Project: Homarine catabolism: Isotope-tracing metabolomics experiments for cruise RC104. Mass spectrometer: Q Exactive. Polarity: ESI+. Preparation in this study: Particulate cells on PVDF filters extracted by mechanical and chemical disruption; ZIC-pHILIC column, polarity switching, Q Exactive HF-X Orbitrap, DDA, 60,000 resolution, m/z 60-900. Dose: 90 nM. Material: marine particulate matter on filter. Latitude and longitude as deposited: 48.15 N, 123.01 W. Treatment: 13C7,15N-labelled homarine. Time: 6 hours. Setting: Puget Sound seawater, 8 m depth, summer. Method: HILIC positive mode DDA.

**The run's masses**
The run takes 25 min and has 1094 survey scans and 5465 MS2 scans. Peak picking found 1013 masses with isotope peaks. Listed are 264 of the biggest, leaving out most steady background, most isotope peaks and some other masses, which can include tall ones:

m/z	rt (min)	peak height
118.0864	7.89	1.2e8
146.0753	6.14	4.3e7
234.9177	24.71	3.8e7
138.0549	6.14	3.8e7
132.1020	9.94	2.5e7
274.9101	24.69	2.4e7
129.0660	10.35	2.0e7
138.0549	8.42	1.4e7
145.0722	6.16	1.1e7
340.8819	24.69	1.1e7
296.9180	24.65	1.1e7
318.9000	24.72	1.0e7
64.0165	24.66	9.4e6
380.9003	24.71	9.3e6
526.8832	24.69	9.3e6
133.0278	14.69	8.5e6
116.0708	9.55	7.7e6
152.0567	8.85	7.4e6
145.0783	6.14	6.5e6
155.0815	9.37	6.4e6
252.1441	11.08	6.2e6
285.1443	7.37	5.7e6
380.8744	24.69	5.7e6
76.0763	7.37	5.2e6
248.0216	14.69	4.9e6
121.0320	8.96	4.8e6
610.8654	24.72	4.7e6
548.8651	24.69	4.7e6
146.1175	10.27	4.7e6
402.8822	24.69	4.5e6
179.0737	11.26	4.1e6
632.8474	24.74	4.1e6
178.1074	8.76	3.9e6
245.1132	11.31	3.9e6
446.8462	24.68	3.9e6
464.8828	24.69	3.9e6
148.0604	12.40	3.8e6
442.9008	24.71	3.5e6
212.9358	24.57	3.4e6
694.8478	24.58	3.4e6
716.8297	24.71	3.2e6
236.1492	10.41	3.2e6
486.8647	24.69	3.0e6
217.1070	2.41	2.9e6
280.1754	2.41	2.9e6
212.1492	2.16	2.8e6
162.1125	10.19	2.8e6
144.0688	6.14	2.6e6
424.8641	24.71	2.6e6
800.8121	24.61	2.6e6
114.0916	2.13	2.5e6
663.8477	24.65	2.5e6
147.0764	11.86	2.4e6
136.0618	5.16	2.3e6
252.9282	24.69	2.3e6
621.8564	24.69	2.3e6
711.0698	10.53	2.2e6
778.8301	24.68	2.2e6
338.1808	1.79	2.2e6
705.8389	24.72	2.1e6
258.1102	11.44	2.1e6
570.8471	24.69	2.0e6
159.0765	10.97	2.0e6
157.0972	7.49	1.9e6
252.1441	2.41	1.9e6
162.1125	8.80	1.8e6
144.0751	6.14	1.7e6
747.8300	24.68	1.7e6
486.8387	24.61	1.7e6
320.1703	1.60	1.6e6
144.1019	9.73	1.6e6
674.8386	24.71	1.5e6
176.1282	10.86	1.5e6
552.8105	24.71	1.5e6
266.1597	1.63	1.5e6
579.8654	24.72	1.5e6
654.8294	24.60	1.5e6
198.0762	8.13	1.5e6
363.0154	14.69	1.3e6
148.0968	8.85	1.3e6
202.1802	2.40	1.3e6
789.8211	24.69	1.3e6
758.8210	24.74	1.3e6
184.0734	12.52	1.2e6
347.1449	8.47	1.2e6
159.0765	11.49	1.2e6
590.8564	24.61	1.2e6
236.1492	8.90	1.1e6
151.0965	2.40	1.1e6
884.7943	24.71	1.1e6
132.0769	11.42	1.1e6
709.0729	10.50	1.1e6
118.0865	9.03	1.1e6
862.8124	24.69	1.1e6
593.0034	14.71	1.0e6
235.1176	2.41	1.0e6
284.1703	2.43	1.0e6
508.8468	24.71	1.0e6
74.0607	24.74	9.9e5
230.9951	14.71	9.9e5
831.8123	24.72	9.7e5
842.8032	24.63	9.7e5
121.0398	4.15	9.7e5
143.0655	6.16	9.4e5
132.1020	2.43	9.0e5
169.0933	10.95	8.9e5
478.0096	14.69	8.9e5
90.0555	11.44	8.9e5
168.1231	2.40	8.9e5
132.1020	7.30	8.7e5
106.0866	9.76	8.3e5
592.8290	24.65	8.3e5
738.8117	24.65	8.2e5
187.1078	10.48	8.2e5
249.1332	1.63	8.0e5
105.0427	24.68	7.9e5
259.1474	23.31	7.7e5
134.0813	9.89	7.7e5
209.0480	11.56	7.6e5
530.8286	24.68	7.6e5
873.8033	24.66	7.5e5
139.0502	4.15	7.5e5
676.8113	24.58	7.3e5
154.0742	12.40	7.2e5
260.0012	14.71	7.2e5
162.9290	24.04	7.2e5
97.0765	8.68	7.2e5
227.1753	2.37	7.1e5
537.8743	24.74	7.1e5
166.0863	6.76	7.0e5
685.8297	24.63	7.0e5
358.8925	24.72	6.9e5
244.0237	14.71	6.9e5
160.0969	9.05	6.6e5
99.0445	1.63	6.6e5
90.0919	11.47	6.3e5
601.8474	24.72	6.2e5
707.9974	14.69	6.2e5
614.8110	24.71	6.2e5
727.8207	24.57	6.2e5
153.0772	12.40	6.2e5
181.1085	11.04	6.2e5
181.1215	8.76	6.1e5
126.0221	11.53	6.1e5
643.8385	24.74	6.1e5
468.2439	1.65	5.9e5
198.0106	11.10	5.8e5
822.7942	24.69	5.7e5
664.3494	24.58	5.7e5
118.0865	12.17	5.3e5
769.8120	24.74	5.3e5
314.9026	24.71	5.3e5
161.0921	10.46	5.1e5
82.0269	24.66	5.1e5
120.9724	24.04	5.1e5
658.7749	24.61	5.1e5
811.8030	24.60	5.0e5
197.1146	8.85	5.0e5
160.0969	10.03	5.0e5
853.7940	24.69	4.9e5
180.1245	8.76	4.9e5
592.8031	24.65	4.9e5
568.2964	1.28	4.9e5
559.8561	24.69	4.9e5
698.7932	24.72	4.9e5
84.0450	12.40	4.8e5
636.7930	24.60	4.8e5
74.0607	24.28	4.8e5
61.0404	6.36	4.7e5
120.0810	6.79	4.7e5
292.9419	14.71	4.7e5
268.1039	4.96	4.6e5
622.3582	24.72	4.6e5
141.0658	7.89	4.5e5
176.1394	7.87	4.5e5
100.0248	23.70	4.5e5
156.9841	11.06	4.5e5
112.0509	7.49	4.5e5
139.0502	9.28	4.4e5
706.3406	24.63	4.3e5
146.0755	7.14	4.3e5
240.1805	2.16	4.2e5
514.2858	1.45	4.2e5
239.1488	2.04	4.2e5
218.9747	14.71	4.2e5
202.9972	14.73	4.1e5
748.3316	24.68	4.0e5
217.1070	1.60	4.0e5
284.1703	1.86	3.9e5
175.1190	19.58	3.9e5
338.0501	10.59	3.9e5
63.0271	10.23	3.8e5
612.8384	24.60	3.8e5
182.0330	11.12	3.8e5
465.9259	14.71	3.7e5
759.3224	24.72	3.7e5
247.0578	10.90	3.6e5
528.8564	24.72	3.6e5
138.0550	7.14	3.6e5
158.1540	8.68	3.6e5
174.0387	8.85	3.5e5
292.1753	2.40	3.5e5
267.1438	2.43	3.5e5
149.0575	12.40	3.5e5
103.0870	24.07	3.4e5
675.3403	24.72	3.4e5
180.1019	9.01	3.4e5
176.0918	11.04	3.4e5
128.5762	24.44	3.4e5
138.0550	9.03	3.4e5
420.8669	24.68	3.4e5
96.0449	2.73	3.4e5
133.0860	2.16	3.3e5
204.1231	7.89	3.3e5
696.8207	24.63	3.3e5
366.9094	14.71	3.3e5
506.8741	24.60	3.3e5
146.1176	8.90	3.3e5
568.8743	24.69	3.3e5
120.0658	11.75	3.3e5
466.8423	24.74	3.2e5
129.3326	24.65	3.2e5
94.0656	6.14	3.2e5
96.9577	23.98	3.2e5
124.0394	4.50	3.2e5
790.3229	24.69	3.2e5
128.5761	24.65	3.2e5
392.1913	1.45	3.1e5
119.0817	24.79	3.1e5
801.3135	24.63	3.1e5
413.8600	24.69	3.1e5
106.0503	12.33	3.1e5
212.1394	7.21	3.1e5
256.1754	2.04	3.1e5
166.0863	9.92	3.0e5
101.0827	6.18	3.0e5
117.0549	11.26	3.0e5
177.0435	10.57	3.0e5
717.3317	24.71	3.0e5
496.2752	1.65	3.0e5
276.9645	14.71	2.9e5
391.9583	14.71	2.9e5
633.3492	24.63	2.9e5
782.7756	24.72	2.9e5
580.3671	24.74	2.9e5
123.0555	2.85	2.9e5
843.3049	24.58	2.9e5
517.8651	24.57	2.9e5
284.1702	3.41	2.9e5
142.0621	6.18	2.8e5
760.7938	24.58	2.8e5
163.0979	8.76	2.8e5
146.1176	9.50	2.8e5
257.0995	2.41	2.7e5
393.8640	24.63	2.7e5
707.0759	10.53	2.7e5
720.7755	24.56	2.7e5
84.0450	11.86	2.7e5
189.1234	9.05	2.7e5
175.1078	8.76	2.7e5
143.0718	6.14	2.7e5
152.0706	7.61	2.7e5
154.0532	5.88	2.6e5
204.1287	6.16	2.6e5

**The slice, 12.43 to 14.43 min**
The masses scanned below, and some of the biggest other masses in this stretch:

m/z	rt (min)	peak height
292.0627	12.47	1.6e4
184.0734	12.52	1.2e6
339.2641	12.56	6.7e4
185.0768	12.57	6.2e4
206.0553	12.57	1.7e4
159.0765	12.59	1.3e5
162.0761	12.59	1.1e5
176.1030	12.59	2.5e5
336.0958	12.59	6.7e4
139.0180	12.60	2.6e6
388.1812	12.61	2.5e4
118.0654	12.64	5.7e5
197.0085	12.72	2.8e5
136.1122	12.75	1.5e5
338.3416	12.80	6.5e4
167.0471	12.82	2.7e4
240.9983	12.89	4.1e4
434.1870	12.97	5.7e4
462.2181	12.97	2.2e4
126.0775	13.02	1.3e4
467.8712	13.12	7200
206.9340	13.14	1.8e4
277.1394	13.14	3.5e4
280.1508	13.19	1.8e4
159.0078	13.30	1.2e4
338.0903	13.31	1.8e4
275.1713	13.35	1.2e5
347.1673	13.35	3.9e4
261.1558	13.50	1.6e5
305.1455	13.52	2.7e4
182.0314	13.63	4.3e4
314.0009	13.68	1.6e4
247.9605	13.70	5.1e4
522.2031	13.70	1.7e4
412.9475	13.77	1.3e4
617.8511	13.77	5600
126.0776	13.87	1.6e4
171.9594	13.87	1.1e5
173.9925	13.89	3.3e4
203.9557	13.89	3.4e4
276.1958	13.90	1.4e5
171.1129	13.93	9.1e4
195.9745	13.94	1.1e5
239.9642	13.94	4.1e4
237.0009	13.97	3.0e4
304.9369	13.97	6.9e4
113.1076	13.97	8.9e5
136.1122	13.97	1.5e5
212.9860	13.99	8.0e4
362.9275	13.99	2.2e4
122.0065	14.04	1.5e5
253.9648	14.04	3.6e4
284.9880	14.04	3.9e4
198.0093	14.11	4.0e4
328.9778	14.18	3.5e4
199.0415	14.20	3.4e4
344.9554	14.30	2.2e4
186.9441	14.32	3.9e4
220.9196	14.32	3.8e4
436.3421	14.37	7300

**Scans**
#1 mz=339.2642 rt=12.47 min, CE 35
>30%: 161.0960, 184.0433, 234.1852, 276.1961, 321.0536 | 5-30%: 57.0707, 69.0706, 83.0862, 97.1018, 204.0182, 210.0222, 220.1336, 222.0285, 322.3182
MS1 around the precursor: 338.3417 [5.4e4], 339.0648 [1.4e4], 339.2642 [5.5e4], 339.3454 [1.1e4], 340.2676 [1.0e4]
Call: Low-mass fragments fit 97.1018 C7H13+, 83.0862 C6H11+. No formula scored well. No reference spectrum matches.

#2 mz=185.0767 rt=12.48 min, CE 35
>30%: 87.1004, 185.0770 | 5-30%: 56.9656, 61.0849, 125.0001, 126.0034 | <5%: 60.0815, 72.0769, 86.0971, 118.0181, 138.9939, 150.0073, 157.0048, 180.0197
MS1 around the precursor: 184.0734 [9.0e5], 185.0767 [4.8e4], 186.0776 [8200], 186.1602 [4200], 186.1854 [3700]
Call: The ion is C5H15NO4P+. What was isolated is the M+1 isotope of that ion.

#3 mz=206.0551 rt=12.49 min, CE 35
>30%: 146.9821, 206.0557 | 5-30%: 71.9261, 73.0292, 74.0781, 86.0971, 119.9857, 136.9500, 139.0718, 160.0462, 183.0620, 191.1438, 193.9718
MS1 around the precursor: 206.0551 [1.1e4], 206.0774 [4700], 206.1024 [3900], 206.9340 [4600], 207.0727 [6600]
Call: [M+Na]+ of C5H14NO4P; a weak lead is Phosphocholine, C[N+](C)(C)CCOP(=O)([O-])O or something close to it. Estimated probability 0.60. The spectrum may be mixed.
Ranked candidates for C5H14NO4P [M+Na]+: 0.47 Phosphocholine, C[N+](C)(C)CCOP(=O)([O-])O; 0.53 not listed
Peak formulas, by exact mass: 86.0971 = C5H12N+; 146.9821 = C2H5NaO4P+; 206.0557 = C5H14NNaO4P+ precursor

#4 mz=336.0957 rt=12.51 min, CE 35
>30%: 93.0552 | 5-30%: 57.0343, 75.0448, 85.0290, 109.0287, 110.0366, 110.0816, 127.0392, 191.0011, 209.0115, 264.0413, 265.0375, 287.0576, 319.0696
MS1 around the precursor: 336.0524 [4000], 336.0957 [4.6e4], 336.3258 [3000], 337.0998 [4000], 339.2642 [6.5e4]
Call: [M+NH4]+ of C9H18O10S; a weak lead is O=S(=O)(O)CC1OC(OCC(O)CO)C(O)C(O)C1O or something close to it. Estimated probability 0.67. Likely class: Glycerolipids.
Peak formulas, by exact mass: 57.0343 = C3H5O+; 75.0448 = C3H7O2+; 85.0290 = C4H5O2+; 93.0552 = C3H9O3+; 109.0287 = C6H5O2+; 127.0392 = C6H7O3+; 191.0011 = C6H7O5S+; 209.0115 = C6H9O6S+; 265.0375 = C9H13O7S+; 319.0696 = C9H19O10S+

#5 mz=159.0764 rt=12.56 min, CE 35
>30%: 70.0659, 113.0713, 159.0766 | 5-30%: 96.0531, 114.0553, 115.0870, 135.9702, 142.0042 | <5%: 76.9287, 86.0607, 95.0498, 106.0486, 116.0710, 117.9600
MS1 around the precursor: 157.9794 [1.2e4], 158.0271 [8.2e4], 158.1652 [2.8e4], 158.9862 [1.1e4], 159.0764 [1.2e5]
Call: Ion C6H11N2O3+, likely [M+H]+ of C6H10N2O3; structure open. Estimated probability 0.88. Likely class: Carboxylic acids and derivatives.
Ranked candidates for C6H10N2O3 [M+H]+: 0.09 NC(CCCN=C=O)C(=O)O (in silico); 0.07 2-oxo-1,3-diazepane-4-carboxylic acid, O=C1NCCCC(C(=O)O)N1; 0.84 not listed
Peak formulas, by exact mass: 70.0659 = C4H8N+; 113.0713 = C5H9N2O+; 114.0553 = C5H8NO2+; 115.0870 = C5H11N2O+; 159.0766 = C6H11N2O3+ precursor

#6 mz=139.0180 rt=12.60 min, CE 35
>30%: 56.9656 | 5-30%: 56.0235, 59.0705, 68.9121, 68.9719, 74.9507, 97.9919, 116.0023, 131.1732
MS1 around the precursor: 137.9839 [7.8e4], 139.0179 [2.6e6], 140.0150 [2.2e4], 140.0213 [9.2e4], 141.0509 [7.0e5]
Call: Likely calcium adduct ion: CaC4H7N2O+. A better scan would help confirm this. Estimated probability 0.91.

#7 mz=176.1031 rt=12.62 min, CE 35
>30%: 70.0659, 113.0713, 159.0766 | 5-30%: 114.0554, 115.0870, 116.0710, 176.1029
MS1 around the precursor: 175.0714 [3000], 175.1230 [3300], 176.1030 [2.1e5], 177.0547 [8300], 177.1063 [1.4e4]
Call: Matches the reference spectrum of Citrulline. Formula C6H13N3O3, ion [M+H]+, structure NC(=O)NCCCC(N)C(=O)O. Belongs to Carboxylic acids and derivatives.
Peak formulas, by exact mass: 70.0659 = C4H8N+; 113.0713 = C5H9N2O+; 114.0554 = C5H8NO2+; 115.0870 = C5H11N2O+; 116.0710 = C5H10NO2+ (piece *CCCC(N)C(=O)O); 159.0766 = C6H11N2O3+; 176.1029 = C6H14N3O3+ precursor

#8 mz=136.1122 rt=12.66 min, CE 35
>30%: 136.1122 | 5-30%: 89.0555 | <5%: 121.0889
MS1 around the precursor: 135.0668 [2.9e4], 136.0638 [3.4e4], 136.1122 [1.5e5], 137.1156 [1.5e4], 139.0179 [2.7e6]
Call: Ion formula probably C9H14N+.

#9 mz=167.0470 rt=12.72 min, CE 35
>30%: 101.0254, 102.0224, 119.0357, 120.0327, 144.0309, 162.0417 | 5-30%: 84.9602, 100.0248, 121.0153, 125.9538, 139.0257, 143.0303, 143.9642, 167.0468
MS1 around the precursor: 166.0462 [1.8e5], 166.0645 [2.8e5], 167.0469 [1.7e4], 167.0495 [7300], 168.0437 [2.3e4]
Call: No formula scored well. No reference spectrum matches. The spectrum may be mixed.

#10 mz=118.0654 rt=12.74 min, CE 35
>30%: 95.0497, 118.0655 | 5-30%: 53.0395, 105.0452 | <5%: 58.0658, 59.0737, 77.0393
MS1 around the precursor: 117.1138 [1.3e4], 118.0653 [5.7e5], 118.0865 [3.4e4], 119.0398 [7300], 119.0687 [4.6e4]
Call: Ion formula probably C8H8N+.

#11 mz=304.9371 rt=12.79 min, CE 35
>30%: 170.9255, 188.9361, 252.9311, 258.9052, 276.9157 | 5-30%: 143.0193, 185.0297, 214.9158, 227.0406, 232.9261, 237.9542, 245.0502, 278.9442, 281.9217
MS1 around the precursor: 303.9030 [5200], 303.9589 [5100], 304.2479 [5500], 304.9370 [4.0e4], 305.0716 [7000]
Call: Likely inorganic or metal-containing ion. Estimated probability 0.80.

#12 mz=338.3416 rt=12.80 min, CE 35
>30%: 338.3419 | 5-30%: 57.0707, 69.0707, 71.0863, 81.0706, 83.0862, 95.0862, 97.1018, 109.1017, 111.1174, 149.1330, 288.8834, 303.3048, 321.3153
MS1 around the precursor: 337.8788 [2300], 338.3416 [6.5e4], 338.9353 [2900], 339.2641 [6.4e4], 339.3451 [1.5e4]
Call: Ion C22H44NO+, likely [M+H]+ of C22H43NO; structure open. Estimated probability 0.93. Likely class: Fatty Acyls.
Peak formulas, by exact mass: 57.0707 = C4H9+; 69.0707 = C5H9+; 71.0863 = C5H11+; 81.0706 = C6H9+; 83.0862 = C6H11+; 95.0862 = C7H11+; 97.1018 = C7H13+; 109.1017 = C8H13+; 111.1174 = C8H15+; 149.1330 = C11H17+; 303.3048 = C22H39+; 321.3153 = C22H41O+; 338.3419 = C22H44NO+ precursor

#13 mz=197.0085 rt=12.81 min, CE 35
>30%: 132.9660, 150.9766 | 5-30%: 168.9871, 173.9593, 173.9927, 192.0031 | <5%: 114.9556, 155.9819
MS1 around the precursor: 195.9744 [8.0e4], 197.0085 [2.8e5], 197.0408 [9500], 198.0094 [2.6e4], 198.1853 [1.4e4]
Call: Likely inorganic or metal-containing ion. Estimated probability 0.80.

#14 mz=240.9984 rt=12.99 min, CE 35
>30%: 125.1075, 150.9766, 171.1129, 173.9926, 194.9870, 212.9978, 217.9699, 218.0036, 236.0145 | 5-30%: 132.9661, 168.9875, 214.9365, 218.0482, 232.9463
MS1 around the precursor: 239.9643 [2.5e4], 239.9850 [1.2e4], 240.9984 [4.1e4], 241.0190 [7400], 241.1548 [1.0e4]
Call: No formula scored well. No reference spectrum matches.

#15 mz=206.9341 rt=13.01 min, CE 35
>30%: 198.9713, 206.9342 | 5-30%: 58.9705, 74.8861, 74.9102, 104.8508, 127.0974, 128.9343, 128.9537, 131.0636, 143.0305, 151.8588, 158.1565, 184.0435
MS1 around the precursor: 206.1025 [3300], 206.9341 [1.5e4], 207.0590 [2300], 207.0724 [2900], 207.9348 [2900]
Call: Likely inorganic or metal-containing ion. Estimated probability 0.65.

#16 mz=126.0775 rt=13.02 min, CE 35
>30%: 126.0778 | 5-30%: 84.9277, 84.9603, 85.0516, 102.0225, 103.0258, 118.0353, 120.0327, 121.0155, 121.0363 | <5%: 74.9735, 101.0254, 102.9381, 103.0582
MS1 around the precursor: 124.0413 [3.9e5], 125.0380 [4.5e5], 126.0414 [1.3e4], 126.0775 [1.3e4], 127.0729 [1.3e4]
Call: The ion is C4H8N5+. The spectrum may be mixed.

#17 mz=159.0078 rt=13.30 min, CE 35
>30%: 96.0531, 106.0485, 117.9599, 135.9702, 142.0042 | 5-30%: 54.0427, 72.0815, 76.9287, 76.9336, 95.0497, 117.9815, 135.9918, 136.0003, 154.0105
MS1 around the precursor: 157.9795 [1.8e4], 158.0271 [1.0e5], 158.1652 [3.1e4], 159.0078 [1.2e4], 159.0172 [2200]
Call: No formula scored well. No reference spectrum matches. The spectrum may be mixed.

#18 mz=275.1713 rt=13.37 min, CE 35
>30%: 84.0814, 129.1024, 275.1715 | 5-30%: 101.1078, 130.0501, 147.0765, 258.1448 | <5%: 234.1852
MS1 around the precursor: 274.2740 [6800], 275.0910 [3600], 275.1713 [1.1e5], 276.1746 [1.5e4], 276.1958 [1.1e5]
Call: [M+H]+ of C11H22N4O4; a weak lead is Lys-Gln, NCCCCC(N)C(=O)NC(CCC(N)=O)C(=O)O or something close to it. Estimated probability 0.60. Likely class: Carboxylic acids and derivatives.
Peak formulas, by exact mass: 84.0814 = C5H10N+; 101.1078 = C5H13N2+; 129.1024 = C6H13N2O+; 130.0501 = C5H8NO3+; 147.0765 = C5H11N2O3+; 258.1448 = C11H20N3O4+; 275.1715 = C11H23N4O4+ precursor

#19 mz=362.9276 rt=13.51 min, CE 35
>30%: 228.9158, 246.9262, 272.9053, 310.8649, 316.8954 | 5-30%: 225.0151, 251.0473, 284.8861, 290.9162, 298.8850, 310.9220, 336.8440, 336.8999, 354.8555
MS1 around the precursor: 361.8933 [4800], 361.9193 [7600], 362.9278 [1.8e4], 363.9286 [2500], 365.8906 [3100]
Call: Likely salt cluster ion. Estimated probability 0.80.

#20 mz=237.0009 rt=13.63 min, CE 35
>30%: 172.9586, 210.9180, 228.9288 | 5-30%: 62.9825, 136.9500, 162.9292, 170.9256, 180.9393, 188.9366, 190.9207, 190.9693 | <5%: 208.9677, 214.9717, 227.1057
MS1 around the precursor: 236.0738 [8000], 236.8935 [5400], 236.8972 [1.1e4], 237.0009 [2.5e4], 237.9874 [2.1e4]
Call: Likely inorganic or metal-containing ion. Estimated probability 0.80.

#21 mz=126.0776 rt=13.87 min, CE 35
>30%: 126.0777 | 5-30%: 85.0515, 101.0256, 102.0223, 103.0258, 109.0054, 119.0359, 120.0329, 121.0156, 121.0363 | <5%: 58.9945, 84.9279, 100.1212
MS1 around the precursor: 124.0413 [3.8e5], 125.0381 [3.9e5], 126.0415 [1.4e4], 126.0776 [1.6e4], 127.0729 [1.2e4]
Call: The ion is C4H8N5+. The spectrum may be mixed.

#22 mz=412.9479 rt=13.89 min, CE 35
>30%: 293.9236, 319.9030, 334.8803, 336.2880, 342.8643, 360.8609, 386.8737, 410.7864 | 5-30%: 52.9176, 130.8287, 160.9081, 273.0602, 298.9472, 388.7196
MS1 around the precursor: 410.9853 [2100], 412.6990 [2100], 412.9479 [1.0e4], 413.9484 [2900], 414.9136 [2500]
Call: Likely inorganic or metal-containing ion. Estimated probability 0.65.

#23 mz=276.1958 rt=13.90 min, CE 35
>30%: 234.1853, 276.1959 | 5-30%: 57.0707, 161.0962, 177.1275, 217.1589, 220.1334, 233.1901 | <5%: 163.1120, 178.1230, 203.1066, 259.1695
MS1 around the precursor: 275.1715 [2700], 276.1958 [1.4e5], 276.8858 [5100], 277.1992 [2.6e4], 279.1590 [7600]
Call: The ion is C17H26NO2+. Estimated probability 0.93.
Ranked candidates for C17H25NO2 [M+H]+: 0.10 CC(C)(C)c1cc(C2CC(=O)N2)cc(C(C)(C)C)c1O (in silico); 0.03 3-(3,5-ditert-butyl-2-hydroxyphenyl)prop-2-enamide, CC(C)(C)c1cc(C=CC(N)=O)c(O)c(C(C)(C)C)c1; 0.87 not listed
Peak formulas, by exact mass: 57.0707 = C4H9+; 161.0962 = C11H13O+; 177.1275 = C12H17O+; 217.1589 = C15H21O+; 220.1334 = C13H18NO2+; 233.1901 = C16H25O+; 234.1853 = C15H24NO+; 259.1695 = C17H23O2+; 276.1959 = C17H26NO2+ precursor

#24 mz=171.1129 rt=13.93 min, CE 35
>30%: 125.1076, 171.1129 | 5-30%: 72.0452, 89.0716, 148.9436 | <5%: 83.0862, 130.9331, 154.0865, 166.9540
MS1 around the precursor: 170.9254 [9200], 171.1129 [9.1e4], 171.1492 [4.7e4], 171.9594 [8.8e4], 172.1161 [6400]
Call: Ion C8H15N2O2+, likely [M+H]+ of C8H14N2O2; structure open. Estimated probability 0.83. Likely class: Carboxylic acids and derivatives.
Peak formulas, by exact mass: 72.0452 = C3H6NO+; 83.0862 = C6H11+; 89.0716 = C3H9N2O+; 125.1076 = C7H13N2+; 171.1129 = C8H15N2O2+ precursor

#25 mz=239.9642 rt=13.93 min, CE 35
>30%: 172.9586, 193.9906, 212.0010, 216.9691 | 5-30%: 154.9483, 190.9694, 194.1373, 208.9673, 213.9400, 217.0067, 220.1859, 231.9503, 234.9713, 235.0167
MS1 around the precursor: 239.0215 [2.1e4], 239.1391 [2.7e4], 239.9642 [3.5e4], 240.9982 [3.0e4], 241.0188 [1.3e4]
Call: Likely inorganic or metal-containing ion. Estimated probability 0.80.

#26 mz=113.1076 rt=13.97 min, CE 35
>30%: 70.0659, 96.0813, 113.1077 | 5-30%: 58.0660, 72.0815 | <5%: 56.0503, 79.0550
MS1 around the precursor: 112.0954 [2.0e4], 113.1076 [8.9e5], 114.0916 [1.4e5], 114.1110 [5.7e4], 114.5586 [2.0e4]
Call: Ion C6H13N2+, likely [M+H]+ of C6H12N2; structure open. Estimated probability 0.96.
Peak formulas, by exact mass: 56.0503 = C3H6N+; 58.0660 = C3H8N+; 70.0659 = C4H8N+; 72.0815 = C4H10N+; 96.0813 = C6H10N+; 113.1077 = C6H13N2+ precursor

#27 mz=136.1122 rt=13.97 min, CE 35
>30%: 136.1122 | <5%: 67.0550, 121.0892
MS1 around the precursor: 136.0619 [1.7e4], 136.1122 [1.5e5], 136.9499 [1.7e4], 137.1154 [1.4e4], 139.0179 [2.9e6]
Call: The ion is C9H14N+. Estimated probability 1.00.
Peak formulas, by exact mass: 67.0550 = C5H7+; 121.0892 = C8H11N+•; 136.1122 = C9H14N+ precursor

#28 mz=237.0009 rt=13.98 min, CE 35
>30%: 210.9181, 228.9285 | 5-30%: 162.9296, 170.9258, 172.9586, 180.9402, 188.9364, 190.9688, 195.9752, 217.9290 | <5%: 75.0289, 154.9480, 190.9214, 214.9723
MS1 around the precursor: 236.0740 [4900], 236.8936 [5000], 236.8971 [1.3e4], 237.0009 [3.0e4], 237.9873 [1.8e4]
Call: Likely inorganic or metal-containing ion. Estimated probability 0.80.

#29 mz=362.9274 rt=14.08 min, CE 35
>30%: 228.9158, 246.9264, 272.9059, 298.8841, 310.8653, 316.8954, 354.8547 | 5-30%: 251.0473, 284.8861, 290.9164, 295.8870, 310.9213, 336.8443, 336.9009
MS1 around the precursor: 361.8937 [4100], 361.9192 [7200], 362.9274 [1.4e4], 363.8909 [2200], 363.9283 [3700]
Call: Likely salt cluster ion. Estimated probability 0.80.

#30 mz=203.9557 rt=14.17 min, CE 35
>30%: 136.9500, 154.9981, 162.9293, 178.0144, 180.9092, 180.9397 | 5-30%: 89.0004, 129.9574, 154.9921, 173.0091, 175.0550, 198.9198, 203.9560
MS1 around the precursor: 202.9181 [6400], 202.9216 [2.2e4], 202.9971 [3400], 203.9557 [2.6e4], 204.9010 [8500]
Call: Likely inorganic or metal-containing ion. Estimated probability 0.80.

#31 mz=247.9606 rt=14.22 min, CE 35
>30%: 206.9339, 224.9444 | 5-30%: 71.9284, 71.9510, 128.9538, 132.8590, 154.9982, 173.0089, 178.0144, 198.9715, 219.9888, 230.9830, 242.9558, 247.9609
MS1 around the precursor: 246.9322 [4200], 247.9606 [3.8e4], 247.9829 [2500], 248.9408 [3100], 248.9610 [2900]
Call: Likely inorganic or metal-containing ion. A better scan would help confirm this. Estimated probability 0.78.

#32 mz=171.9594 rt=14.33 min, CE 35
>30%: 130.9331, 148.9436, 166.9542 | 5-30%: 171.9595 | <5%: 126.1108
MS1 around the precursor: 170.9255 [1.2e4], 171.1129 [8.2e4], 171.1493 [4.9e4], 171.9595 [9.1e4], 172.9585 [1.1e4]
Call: Likely inorganic or metal-containing ion. Estimated probability 0.80.

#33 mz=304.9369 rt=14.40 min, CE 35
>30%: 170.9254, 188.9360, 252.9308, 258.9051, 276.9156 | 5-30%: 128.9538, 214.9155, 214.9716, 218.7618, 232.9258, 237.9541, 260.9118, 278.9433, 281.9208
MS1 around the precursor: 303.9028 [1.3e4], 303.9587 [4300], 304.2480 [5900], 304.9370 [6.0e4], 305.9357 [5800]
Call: Likely inorganic or metal-containing ion. Estimated probability 0.80.

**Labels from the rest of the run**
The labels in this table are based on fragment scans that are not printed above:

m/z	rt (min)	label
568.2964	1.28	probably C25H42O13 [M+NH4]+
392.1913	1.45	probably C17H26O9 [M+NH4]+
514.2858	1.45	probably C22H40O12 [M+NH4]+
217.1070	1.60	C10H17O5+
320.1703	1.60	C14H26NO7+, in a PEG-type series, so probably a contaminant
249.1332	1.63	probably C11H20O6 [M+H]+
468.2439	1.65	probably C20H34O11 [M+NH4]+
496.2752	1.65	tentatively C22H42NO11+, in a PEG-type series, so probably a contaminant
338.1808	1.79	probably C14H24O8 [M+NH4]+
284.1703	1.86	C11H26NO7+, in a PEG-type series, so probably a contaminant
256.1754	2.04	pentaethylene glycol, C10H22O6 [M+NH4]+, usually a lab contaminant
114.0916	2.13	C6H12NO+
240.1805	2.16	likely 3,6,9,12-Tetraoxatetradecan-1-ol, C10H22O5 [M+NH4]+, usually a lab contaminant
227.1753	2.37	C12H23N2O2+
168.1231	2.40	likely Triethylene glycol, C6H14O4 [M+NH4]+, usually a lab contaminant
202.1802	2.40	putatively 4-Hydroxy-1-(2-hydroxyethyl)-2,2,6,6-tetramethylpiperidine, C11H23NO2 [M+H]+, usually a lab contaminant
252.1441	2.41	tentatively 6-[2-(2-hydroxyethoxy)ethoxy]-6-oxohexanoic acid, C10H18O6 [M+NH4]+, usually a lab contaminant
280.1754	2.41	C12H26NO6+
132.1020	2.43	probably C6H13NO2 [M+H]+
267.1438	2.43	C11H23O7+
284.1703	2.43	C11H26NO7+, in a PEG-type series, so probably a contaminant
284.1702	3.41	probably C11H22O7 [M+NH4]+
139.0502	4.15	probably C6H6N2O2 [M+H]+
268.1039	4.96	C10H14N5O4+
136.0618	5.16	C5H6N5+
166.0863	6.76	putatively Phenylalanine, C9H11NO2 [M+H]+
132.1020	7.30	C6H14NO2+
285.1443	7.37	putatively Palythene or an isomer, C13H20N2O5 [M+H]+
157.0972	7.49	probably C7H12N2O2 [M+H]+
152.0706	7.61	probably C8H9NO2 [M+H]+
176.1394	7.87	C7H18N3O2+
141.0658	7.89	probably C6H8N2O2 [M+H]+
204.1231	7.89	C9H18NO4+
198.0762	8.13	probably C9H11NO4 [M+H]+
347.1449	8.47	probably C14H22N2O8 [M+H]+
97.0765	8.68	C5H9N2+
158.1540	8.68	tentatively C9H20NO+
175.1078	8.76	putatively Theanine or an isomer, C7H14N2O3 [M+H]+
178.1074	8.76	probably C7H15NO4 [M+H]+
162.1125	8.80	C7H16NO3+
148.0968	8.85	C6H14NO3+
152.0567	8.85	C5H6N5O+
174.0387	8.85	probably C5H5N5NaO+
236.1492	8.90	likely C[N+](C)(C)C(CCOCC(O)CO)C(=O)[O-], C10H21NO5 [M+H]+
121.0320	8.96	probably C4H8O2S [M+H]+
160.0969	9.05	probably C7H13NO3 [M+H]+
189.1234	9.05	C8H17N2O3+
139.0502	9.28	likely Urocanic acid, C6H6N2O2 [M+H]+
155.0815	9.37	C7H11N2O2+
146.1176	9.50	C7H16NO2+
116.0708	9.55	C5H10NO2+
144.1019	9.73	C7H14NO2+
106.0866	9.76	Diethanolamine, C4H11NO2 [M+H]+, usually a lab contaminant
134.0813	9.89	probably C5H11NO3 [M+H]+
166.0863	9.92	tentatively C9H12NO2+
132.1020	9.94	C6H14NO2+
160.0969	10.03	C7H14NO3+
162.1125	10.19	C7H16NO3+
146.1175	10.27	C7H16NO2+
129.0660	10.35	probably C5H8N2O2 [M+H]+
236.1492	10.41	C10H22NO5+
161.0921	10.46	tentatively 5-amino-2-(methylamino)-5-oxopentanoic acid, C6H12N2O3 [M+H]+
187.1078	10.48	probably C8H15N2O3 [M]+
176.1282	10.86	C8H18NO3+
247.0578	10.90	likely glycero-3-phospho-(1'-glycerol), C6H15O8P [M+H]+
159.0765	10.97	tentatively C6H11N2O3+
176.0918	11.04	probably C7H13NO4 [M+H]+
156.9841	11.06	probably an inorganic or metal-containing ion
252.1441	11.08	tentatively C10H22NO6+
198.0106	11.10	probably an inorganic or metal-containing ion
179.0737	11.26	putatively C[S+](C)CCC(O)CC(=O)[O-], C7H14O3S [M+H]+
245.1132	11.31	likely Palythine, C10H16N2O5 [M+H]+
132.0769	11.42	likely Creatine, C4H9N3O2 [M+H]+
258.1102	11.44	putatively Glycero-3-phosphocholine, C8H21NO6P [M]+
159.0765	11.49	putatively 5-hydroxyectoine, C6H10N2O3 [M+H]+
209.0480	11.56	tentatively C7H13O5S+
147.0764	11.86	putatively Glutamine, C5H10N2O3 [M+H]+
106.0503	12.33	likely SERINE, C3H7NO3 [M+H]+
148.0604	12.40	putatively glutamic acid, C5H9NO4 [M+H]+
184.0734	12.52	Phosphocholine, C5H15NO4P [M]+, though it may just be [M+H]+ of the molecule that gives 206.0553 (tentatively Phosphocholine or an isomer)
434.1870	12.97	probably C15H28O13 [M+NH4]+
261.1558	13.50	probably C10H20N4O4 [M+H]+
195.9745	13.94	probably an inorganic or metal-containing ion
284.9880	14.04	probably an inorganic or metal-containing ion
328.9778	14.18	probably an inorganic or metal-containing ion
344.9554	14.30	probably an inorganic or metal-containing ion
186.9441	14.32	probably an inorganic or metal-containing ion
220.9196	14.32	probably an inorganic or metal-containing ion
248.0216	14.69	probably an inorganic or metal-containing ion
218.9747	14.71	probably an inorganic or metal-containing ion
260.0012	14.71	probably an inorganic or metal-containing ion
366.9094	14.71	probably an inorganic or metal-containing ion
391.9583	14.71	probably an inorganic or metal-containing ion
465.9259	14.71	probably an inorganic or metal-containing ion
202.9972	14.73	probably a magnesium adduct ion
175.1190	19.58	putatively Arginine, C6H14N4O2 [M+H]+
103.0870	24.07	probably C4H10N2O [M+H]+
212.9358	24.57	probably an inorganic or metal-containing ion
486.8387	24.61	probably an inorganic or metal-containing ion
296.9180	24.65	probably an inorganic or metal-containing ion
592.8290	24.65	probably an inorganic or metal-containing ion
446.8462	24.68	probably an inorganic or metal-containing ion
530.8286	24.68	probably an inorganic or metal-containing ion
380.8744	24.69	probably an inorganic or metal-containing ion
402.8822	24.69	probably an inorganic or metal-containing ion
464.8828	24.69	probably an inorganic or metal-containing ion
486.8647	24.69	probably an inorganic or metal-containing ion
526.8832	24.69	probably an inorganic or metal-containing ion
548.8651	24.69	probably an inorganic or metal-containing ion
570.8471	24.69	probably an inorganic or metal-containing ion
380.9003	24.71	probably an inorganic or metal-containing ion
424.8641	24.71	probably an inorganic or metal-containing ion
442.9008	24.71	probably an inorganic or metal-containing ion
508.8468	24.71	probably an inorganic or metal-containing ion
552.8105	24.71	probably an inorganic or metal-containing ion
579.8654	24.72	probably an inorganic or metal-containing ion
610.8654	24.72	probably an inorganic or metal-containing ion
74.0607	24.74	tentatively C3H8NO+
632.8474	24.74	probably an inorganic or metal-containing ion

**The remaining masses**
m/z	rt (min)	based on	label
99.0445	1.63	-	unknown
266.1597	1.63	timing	probably [M+NH4]+ of the molecule that gives 249.1332 (C11H20O6)
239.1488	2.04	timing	probably [M+H]+ of the molecule that gives 256.1754 (pentaethylene glycol), usually a lab contaminant
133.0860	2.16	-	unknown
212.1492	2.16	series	probably a PEG-type polymer or detergent, one of a series with steps of C2H4O
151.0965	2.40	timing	probably [M+H]+ of the molecule that gives 168.1231 (likely Triethylene glycol), usually a lab contaminant
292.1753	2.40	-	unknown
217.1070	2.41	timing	probably [M+H-H2O]+ of the molecule that gives 252.1441 (C10H18O6), usually a lab contaminant
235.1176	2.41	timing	probably [M+H]+ of the molecule that gives 252.1441 (C10H18O6), usually a lab contaminant
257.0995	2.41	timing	probably [M+Na]+ of the molecule that gives 252.1441 (C10H18O6), usually a lab contaminant
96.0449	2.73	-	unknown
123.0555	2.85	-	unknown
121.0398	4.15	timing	probably [M+H-H2O]+ of the molecule that gives 139.0502 (C6H6N2O2)
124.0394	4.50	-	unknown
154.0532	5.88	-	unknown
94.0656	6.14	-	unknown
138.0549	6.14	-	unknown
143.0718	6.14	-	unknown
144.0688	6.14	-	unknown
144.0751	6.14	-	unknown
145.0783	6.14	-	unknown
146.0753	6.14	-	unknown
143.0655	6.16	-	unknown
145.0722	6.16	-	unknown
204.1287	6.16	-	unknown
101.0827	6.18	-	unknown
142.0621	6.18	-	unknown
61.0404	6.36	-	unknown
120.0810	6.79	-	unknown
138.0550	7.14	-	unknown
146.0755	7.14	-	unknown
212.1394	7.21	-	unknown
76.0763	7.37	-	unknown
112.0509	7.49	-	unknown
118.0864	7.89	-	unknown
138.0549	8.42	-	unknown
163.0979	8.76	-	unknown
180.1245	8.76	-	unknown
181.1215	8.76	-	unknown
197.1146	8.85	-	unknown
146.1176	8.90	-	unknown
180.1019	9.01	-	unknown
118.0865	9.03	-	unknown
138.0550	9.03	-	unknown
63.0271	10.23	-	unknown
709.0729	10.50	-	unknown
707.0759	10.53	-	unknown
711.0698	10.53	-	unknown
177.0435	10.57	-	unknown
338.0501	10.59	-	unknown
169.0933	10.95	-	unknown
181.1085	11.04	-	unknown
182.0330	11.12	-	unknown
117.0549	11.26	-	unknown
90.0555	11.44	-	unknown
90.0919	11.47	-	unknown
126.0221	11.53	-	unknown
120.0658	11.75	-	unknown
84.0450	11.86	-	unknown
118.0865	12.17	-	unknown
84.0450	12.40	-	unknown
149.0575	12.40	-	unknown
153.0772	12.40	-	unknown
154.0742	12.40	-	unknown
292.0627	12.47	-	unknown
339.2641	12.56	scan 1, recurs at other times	unknown (perhaps background, or a peak's tail)
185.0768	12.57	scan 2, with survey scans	probably an isotope peak of 184.0734
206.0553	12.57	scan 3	tentatively Phosphocholine or an isomer, C5H14NO4P [M+Na]+ (the spectrum may be mixed)
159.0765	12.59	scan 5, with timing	probably [M+H-NH3]+ of the molecule that gives 176.1030 (putatively Citrulline)
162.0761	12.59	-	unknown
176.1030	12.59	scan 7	putatively Citrulline, C6H13N3O3 [M+H]+
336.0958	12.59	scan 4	tentatively O=S(=O)(O)CC1OC(OCC(O)CO)C(O)C(O)C1O or an isomer, C9H18O10S [M+NH4]+
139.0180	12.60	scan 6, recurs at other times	probably a calcium adduct ion (perhaps background, or a peak's tail)
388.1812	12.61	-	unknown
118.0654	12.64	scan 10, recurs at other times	tentatively C8H8N+ (perhaps background, or a peak's tail)
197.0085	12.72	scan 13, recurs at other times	probably an inorganic or metal-containing ion (perhaps background, or a peak's tail)
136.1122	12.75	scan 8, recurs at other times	tentatively C9H14N+ (perhaps background, or a peak's tail)
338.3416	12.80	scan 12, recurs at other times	probably C22H43NO [M+H]+ (perhaps background, or a peak's tail)
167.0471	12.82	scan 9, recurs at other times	unknown (perhaps background, or a peak's tail)
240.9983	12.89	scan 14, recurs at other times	unknown (perhaps background, or a peak's tail)
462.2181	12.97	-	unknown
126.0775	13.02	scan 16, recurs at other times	probably C4H8N5+ (the spectrum may be mixed) (perhaps background, or a peak's tail)
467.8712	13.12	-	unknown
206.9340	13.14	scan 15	probably an inorganic or metal-containing ion
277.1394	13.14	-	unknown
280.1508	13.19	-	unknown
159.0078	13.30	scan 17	unknown
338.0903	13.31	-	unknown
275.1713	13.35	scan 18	tentatively Lys-Gln or an isomer, C11H22N4O4 [M+H]+
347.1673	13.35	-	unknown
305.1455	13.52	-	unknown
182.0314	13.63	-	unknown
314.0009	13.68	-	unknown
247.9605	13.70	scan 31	probably an inorganic or metal-containing ion
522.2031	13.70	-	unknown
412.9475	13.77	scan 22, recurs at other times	probably an inorganic or metal-containing ion (perhaps background, or a peak's tail)
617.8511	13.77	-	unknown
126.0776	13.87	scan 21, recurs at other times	probably C4H8N5+ (the spectrum may be mixed) (perhaps background, or a peak's tail)
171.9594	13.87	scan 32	probably an inorganic or metal-containing ion
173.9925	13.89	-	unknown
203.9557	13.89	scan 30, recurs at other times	probably an inorganic or metal-containing ion (perhaps background, or a peak's tail)
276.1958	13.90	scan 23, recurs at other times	C17H26NO2+ (perhaps background, or a peak's tail)
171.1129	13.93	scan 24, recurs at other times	probably C8H14N2O2 [M+H]+ (perhaps background, or a peak's tail)
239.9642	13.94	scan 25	probably an inorganic or metal-containing ion
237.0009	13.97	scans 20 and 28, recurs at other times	probably an inorganic or metal-containing ion (perhaps background, or a peak's tail)
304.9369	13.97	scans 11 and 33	probably an inorganic or metal-containing ion
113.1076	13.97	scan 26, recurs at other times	probably C6H12N2 [M+H]+ (perhaps background, or a peak's tail)
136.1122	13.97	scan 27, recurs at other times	C9H14N+ (perhaps background, or a peak's tail)
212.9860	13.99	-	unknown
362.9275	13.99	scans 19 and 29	probably a salt cluster ion
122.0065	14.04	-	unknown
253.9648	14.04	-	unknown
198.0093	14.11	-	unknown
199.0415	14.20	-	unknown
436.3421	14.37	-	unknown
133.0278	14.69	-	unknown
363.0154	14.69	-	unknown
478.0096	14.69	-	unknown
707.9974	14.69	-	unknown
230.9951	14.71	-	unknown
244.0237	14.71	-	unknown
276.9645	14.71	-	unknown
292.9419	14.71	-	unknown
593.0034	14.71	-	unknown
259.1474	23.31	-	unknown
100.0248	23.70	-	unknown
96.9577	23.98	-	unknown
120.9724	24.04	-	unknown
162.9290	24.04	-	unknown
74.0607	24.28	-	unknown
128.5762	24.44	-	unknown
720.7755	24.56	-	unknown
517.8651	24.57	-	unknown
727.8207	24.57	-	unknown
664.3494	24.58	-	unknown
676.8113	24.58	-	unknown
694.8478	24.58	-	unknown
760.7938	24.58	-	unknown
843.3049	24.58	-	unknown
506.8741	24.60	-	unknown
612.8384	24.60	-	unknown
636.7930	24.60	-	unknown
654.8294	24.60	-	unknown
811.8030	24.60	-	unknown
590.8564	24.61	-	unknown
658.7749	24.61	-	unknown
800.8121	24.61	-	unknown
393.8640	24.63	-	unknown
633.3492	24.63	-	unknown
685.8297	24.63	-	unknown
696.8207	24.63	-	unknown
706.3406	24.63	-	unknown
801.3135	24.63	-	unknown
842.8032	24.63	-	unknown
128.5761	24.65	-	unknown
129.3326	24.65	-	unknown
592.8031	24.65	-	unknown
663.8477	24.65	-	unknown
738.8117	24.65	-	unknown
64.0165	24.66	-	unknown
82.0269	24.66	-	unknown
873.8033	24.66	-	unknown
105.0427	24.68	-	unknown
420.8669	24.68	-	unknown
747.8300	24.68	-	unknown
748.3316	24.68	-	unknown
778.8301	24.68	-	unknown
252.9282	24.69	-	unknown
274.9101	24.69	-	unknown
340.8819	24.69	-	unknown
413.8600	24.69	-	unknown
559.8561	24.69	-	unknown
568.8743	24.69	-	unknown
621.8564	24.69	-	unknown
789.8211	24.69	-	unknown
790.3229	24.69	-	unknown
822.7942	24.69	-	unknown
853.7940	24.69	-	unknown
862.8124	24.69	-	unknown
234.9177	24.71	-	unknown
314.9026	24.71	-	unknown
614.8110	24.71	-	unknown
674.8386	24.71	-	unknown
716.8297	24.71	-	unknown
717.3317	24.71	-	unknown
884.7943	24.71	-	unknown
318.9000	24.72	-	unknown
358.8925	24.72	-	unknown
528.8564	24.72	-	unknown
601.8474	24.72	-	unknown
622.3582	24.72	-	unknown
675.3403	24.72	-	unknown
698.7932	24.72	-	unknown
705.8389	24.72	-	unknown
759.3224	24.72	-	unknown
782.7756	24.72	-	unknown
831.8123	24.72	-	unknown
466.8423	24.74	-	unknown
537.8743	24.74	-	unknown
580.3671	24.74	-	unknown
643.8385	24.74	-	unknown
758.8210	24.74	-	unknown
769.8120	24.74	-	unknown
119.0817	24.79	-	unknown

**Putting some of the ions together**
- At 1.63 min, 2 masses probably come from one molecule, C11H20O6: 249.1332 [M+H]+ and 266.1597 [M+NH4]+.
- At 2.04 min, 2 masses probably come from one molecule, pentaethylene glycol (C10H22O6), usually a lab contaminant: 256.1754 [M+NH4]+ and 239.1488 [M+H]+.
- At 2.40 min, 2 masses probably come from one molecule, likely Triethylene glycol (C6H14O4), usually a lab contaminant: 168.1231 [M+NH4]+ and 151.0965 [M+H]+.
- At 2.41 min, 4 masses probably come from one molecule, tentatively 6-[2-(2-hydroxyethoxy)ethoxy]-6-oxohexanoic acid (C10H18O6), usually a lab contaminant: 252.1441 [M+NH4]+, 235.1176 [M+H]+, 257.0995 [M+Na]+ and 217.1070 [M+H-H2O]+.
- At 4.15 min, 2 masses probably come from one molecule, C6H6N2O2: 139.0502 [M+H]+ and 121.0398 [M+H-H2O]+.
- At 12.59 min, 2 masses probably come from one molecule, putatively Citrulline (C6H13N3O3): 176.1030 [M+H]+ and 159.0765 [M+H-NH3]+.